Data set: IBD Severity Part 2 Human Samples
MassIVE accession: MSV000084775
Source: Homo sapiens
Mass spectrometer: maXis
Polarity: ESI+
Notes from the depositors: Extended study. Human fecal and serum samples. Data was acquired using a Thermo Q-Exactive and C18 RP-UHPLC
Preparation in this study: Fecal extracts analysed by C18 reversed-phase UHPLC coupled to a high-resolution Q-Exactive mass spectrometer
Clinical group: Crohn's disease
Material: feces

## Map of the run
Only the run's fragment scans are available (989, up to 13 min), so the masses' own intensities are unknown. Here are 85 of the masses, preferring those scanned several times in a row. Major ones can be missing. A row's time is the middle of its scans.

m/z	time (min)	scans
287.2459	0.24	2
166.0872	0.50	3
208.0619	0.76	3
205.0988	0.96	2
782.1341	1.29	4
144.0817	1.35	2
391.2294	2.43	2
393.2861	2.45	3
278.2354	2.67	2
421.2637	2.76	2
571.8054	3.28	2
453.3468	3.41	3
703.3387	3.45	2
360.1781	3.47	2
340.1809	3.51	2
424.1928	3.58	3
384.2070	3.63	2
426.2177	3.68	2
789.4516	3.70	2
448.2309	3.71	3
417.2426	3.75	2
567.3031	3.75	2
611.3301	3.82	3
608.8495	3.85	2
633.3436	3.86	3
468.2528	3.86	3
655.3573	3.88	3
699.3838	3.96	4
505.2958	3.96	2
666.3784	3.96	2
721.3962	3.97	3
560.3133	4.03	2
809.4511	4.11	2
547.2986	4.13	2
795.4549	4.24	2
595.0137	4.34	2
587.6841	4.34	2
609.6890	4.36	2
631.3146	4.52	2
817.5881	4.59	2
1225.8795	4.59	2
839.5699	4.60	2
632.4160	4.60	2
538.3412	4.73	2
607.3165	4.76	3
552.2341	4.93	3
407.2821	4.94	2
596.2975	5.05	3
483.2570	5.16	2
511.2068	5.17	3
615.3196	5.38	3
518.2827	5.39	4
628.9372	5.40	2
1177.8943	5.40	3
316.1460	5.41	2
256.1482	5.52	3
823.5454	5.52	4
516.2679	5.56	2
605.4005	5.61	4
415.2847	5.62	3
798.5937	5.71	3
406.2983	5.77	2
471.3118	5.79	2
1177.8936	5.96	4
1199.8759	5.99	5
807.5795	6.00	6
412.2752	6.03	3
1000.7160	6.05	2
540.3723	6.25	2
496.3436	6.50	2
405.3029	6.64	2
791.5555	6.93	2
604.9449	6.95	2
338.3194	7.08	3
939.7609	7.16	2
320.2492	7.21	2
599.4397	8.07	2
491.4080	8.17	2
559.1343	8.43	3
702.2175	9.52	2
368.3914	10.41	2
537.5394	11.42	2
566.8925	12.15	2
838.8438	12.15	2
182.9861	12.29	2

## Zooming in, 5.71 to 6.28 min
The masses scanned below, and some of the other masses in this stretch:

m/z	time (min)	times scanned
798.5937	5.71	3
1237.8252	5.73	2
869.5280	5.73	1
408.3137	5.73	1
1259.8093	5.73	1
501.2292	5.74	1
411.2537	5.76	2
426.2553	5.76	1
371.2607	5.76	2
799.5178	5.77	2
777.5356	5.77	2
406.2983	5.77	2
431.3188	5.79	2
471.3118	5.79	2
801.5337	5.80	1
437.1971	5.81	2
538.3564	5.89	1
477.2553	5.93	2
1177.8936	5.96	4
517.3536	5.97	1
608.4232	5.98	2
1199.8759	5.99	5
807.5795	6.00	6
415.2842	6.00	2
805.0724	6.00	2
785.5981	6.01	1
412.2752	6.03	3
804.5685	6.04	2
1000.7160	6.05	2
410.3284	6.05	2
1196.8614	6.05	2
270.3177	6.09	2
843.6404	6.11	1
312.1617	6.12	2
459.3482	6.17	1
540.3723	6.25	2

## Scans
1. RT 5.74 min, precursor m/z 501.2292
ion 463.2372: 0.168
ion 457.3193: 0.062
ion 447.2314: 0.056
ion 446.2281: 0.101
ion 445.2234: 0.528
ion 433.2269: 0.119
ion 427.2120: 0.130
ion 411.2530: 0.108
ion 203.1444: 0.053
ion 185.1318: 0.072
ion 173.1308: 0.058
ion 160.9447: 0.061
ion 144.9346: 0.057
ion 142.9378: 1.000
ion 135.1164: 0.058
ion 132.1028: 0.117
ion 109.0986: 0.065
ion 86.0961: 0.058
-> Fragments with one fitting formula: 135.1164 C10H15+, 86.0961 C5H12N+. No confident formula. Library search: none.

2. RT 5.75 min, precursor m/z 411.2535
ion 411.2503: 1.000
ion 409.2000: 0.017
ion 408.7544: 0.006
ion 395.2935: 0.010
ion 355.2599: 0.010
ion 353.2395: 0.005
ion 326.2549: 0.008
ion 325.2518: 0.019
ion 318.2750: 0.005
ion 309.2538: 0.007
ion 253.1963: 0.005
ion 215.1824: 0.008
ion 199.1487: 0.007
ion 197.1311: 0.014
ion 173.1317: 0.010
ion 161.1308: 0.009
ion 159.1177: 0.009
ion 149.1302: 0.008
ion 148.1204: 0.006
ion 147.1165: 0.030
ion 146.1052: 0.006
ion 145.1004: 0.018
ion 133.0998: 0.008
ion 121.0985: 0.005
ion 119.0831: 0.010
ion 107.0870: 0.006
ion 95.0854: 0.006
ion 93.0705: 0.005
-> C24H36NaO4+; most likely C24H36O4 as [M+Na]+. No structure assigned. Likely class: Steroids and steroid derivatives.
Annotated peaks: 411.2503: C24H36NaO4+ (precursor) | 355.2599: C22H36NaO2+ | 325.2518: C23H33O+ | 199.1487: C15H19+ | 173.1317: C13H17+ | 147.1165: C11H15+ | 145.1004: C11H13+ | 95.0854: C7H11+ | 93.0705: C7H9+
Candidates for C24H36O4 [M+Na]+, with the chance of each: 3,12-Diketocholanic acid, CC(CCC(=O)O)C1CCC2C3CCC4CC(=O)CCC4(C)C3CC(=O)C12C: 0.45 | something else: 0.55

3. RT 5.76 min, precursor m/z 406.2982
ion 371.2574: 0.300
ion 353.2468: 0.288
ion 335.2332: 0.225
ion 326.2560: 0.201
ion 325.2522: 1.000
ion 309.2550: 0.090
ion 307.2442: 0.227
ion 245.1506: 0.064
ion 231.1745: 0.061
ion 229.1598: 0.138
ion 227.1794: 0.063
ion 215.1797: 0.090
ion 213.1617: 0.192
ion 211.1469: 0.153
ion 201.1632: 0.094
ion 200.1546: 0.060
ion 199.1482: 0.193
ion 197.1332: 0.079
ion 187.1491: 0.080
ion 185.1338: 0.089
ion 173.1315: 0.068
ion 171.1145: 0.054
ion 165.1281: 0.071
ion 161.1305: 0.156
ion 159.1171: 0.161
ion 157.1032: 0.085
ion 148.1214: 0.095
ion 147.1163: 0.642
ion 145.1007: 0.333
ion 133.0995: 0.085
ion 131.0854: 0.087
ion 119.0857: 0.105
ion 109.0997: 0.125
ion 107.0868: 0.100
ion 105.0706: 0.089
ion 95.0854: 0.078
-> Appears at about the same time as scan 2, and together they fit one molecule, C24H36O4, as [M+Na]+ there and [M+NH4]+ here. That would make the ion C24H40NO4+.
Annotated peaks: 371.2574: C24H35O3+ | 353.2468: C24H33O2+ | 325.2522: C23H33O+ | 231.1745: C16H23O+ | 227.1794: C17H23+ | 215.1797: C16H23+ | 211.1469: C16H19+ | 201.1632: C15H21+ | 199.1482: C15H19+ | 197.1332: C15H17+ | 173.1315: C13H17+ | 165.1281: C11H17O+ | 159.1171: C12H15+ | 147.1163: C11H15+ | 145.1007: C11H13+ | 131.0854: C10H11+ | 119.0857: C9H11+ | 105.0706: C8H9+ | 95.0854: C7H11+
Candidates, with the chance of each: 3,12-Diketocholanic acid, CC(CCC(=O)O)C1CCC2C3CCC4CC(=O)CCC4(C)C3CC(=O)C12C as [M+NH4]+: 0.49 | CC(CCC(N)=O)C1CCC2C3C(O)CC4CC(O)CCC4(C)C3CC(=O)C12C as [M+H]+: 0.04 | 7,12-Dioxo-5beta-cholan-24-oic acid, CC(CCC(=O)O)C1CCC2C3C(=O)CC4CCCCC4(C)C3CC(=O)C12C as [M+NH4]+: 0.03 | something else: 0.44

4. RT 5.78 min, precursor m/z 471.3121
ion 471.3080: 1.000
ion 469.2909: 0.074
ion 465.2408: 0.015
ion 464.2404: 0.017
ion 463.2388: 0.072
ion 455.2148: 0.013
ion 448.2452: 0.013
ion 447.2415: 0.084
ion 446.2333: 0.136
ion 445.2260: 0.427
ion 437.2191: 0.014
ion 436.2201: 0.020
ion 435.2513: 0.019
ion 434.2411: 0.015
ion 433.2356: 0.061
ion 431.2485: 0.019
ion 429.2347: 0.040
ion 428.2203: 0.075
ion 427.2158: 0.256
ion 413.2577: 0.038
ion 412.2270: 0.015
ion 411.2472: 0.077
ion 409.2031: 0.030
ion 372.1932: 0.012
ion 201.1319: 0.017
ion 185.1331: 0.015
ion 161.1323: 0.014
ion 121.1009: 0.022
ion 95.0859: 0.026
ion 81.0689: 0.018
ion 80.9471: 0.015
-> Fragments with one fitting formula: 121.1009 C9H13+, 95.0859 C7H11+. No confident formula. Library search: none.

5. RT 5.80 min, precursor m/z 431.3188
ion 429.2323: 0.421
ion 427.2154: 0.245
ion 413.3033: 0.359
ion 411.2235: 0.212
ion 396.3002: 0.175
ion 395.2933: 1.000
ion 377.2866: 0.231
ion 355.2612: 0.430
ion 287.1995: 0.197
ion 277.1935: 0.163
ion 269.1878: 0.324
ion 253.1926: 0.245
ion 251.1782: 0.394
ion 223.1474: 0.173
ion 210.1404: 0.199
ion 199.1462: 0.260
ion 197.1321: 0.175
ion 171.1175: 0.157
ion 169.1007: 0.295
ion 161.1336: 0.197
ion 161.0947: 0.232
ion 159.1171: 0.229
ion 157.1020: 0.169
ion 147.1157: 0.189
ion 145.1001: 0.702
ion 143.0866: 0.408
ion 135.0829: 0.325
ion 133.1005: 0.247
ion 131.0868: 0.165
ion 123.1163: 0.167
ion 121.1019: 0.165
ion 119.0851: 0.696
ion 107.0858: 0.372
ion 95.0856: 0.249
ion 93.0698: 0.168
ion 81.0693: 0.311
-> The ion is C27H43O4+. Likely class: Steroids and steroid derivatives. A better scan would help confirm this.
Annotated peaks: 413.3033: C27H41O3+ | 396.3002: C27H40O2+• | 395.2933: C27H39O2+ | 355.2612: C24H35O2+ | 287.1995: C19H27O2+ | 223.1474: C17H19+ | 210.1404: C16H18+• | 197.1321: C15H17+ | 171.1175: C13H15+ | 169.1007: C13H13+ | 159.1171: C12H15+ | 147.1157: C11H15+ | 145.1001: C11H13+ | 133.1005: C10H13+ | 123.1163: C9H15+ | 121.1019: C9H13+ | 119.0851: C9H11+ | 107.0858: C8H11+ | 95.0856: C7H11+ | 93.0698: C7H9+ | 81.0693: C6H9+

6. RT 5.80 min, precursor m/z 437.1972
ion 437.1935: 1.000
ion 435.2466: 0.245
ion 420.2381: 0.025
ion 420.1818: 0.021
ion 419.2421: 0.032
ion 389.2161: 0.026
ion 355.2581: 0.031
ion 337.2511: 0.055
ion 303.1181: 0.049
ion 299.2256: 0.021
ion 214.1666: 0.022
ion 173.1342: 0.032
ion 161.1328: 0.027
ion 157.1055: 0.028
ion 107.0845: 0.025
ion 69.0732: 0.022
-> Tentative composition C24H30NaO6+. A better scan would help confirm this.

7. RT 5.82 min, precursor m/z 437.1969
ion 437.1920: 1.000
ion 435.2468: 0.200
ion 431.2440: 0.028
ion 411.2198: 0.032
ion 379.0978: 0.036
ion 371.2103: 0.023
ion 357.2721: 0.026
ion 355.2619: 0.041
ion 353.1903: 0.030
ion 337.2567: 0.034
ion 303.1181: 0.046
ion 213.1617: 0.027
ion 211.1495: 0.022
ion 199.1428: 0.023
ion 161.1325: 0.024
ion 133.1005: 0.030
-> Tentative composition C24H30NaO6+. A better scan would help confirm this.

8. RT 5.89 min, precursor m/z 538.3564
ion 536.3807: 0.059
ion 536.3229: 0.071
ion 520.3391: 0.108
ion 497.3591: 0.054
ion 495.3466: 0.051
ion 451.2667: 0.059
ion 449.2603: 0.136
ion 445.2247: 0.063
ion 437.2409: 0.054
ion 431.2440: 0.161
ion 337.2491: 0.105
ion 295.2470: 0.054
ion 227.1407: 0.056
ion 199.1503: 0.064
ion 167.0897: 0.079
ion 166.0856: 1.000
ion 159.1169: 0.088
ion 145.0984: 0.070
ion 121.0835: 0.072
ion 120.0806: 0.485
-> Fragments with one fitting formula: 159.1169 C12H15+, 120.0806 C8H10N+. Possible markers: 120.0806 (phenylalanine immonium). No confident formula. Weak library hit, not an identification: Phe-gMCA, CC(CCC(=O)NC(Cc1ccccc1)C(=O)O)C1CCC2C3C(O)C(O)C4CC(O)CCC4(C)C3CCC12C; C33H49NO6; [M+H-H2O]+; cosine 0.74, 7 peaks.

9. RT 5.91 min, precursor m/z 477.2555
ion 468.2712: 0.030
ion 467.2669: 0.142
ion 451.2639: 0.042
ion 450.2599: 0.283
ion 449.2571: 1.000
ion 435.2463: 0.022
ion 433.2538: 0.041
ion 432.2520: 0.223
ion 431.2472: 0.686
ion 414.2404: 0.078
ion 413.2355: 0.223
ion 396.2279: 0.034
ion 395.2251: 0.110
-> Neutral losses: CO to 449.2571, CH2O2 to 431.2472, CH2O2 + H2O to 413.2355. No confident formula. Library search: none.

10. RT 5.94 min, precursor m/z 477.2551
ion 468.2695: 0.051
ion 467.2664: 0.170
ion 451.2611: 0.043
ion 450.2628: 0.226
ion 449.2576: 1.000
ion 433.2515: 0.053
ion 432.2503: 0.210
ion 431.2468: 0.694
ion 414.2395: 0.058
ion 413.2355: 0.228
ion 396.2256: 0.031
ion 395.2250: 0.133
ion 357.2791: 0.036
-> Neutral losses: CH2O2 to 431.2468, CH2O2 + H2O to 413.2355. No confident formula. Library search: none.

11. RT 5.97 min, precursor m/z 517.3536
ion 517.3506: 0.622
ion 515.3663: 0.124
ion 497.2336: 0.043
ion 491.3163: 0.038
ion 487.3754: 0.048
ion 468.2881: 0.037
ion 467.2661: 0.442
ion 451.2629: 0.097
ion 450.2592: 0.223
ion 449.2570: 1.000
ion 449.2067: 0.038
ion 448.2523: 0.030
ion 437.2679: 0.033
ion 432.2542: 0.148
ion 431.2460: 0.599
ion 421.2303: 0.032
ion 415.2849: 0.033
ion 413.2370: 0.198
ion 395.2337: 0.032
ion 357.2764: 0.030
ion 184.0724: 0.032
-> Tentative composition C29H50NaO6+. Much of the strong signal is not assigned to this ion.

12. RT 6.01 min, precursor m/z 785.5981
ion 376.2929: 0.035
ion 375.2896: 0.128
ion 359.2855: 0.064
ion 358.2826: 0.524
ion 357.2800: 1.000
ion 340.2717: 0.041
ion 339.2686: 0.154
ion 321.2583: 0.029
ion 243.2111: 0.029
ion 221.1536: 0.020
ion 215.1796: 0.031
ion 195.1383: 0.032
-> The ion is C48H81O8+.

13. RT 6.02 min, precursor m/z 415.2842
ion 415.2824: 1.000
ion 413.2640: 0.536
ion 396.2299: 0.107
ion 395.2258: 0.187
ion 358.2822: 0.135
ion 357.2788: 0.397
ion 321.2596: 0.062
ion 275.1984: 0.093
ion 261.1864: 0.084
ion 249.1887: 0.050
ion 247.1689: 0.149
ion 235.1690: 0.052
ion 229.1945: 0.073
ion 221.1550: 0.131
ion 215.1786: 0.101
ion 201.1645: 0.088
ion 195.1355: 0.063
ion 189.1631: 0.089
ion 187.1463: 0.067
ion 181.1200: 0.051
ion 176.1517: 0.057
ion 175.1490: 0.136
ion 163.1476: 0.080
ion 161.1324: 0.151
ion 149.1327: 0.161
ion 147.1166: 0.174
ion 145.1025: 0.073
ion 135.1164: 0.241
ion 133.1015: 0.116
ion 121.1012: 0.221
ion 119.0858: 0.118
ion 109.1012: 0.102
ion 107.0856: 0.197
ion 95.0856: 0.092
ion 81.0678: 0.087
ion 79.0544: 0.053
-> The ion is C24H40NaO4+. Likely class: Steroids and steroid derivatives.
Annotated peaks: 415.2824: C24H40NaO4+ (precursor) | 357.2788: C24H37O2+ | 275.1984: C16H28NaO2+ | 247.1689: C16H23O2+ | 235.1690: C15H23O2+ | 229.1945: C17H25+ | 215.1786: C16H23+ | 195.1355: C10H20NaO2+ | 189.1631: C14H21+ | 181.1200: C9H18NaO2+ | 163.1476: C12H19+ | 161.1324: C12H17+ | 149.1327: C11H17+ | 147.1166: C11H15+ | 135.1164: C10H15+ | 133.1015: C10H13+ | 121.1012: C9H13+ | 119.0858: C9H11+ | 109.1012: C8H13+ | 107.0856: C8H11+ | 95.0856: C7H11+ | 79.0544: C6H7+

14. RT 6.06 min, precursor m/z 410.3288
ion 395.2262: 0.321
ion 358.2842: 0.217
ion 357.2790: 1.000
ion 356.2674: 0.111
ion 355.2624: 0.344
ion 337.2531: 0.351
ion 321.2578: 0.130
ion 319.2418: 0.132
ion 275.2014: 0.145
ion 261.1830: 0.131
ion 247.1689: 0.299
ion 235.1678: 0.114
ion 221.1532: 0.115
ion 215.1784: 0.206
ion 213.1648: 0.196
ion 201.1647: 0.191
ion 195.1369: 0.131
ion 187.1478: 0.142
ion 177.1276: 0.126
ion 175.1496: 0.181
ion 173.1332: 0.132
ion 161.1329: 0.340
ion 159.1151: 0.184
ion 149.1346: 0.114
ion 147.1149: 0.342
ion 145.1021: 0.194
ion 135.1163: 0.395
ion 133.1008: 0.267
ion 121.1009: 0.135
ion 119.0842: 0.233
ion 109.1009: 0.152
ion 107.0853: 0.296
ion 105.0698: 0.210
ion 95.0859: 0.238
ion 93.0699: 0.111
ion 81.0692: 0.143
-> [M+NH4]+ of C24H40O4; probably Deoxycholic acid, CC(CCC(=O)O)C1CCC2C3CCC4CC(O)CCC4(C)C3CC(O)C12C or a near isomer.

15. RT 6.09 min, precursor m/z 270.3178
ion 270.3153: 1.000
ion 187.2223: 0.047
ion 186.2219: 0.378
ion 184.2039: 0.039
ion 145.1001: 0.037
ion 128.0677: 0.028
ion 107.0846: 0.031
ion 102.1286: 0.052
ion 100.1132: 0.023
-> The ion is C18H40N+. A better scan would help confirm this.
Annotated peaks: 270.3153: C18H40N+ (precursor) | 186.2219: C12H28N+

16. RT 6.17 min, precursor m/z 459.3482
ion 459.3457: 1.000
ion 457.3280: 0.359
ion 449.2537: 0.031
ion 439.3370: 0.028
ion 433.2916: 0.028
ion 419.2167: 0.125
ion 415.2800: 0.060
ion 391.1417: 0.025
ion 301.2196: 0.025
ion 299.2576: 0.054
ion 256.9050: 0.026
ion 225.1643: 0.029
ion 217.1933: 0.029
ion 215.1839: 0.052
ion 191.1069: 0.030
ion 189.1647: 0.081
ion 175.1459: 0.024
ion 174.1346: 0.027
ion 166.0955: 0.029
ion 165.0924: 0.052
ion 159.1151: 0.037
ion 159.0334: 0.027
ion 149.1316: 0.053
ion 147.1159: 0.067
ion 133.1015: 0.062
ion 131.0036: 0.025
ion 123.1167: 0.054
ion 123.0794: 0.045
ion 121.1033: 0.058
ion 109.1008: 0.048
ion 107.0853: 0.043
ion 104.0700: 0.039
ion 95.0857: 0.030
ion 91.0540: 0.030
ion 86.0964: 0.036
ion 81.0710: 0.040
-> Fragments with one fitting formula: 174.1346 C6H16N5O+, 149.1316 C11H17+, 133.1015 C10H13+, 123.1167 C9H15+, 109.1008 C8H13+, 107.0853 C8H11+, 104.0700 C4H10NO2+, 95.0857 C7H11+, 91.0540 C7H7+, 86.0964 C5H12N+. No confident formula. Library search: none.

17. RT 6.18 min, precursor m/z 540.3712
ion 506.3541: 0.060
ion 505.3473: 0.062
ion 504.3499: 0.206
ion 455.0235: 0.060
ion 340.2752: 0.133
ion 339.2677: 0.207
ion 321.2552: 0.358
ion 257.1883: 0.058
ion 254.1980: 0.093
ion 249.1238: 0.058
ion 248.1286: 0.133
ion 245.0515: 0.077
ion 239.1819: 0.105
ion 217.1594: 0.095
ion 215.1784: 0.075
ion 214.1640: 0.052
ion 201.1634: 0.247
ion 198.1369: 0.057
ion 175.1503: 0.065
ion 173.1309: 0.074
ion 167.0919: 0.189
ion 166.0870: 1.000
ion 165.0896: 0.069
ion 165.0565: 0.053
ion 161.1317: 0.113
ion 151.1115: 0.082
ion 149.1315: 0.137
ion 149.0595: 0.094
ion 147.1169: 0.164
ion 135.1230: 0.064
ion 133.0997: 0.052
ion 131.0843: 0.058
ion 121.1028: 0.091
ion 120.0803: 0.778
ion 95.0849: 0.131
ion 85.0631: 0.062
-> [M+H]+ of C33H49NO5; best candidate, uncertain: Phe-DCA, CC(CCC(=O)NC(Cc1ccccc1)C(=O)O)C1CCC2C3CCC4CC(O)CCC4(C)C3CC(O)C12C. Likely class: Steroids and steroid derivatives.
Annotated peaks: 340.2752: C24H36O+• | 339.2677: C24H35O+ | 248.1286: C14H18NO3+ | 215.1784: C16H23+ | 201.1634: C15H21+ | 166.0870: C9H12NO2+ | 161.1317: C12H17+ | 151.1115: C10H15O+ | 149.1315: C11H17+ | 149.0595: C9H9O2+ | 147.1169: C11H15+ | 120.0803: C8H10N+ | 95.0849: C7H11+
Candidates for C33H49NO5 [M+H]+, with the chance of each: Phe-DCA, CC(CCC(=O)NC(Cc1ccccc1)C(=O)O)C1CCC2C3CCC4CC(O)CCC4(C)C3CC(O)C12C: 0.68 | Phenylalanine conjugated chenodeoxycholic acid, CC(CCC(=O)NC(Cc1ccccc1)C(=O)O)C1CCC2C3C(O)CC4CC(O)CCC4(C)C3CCC12C: 0.04 | something else: 0.28

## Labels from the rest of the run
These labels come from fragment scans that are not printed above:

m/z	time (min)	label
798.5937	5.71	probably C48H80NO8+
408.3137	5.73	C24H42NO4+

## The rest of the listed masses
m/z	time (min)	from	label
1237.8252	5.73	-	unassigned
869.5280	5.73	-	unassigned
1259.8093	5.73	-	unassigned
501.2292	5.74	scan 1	unassigned
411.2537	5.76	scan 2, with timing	probably [M+Na]+ of the molecule that gives 406.2983 (C24H36O4)
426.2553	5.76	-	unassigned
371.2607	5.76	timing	probably [M+H-H2O]+ of the molecule that gives 406.2983 (C24H36O4)
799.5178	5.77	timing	probably [2M+Na]+ of the molecule that gives 406.2983 (C24H36O4)
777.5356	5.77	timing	probably [2M+H]+ of the molecule that gives 406.2983 (C24H36O4)
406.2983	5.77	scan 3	probably C24H36O4 [M+NH4]+
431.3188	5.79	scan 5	probably C27H43O4+
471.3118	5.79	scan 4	unassigned
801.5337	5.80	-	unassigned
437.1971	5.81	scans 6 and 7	tentatively C24H30NaO6+
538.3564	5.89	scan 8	unassigned
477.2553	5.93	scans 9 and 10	unassigned
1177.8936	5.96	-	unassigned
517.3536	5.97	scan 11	tentatively C29H50NaO6+ (the spectrum may be mixed)
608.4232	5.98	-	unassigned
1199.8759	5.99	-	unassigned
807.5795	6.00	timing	probably [2M+Na]+ of the molecule that gives 410.3284 (likely Deoxycholic acid or an isomer)
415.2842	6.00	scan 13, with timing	probably [M+Na]+ of the molecule that gives 410.3284 (likely Deoxycholic acid or an isomer)
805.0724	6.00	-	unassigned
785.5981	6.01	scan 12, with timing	probably [2M+H]+ of the molecule that gives 410.3284 (likely Deoxycholic acid or an isomer)
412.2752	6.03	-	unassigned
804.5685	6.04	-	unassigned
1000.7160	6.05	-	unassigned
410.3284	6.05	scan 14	likely Deoxycholic acid or an isomer, C24H40O4 [M+NH4]+
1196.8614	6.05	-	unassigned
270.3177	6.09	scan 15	probably C18H40N+
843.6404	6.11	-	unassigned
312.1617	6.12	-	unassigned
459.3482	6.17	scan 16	unassigned
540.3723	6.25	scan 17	tentatively Phe-DCA, C33H49NO5 [M+H]+

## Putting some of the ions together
- At 5.77 min, 5 masses probably come from one molecule, C24H36O4: 406.2983 [M+NH4]+, 411.2537 [M+Na]+, 371.2607 [M+H-H2O]+, 777.5356 [2M+H]+ and 799.5178 [2M+Na]+.
- At 6.05 min, 4 masses probably come from one molecule, likely Deoxycholic acid or an isomer (C24H40O4): 410.3284 [M+NH4]+, 415.2842 [M+Na]+, 785.5981 [2M+H]+ and 807.5795 [2M+Na]+.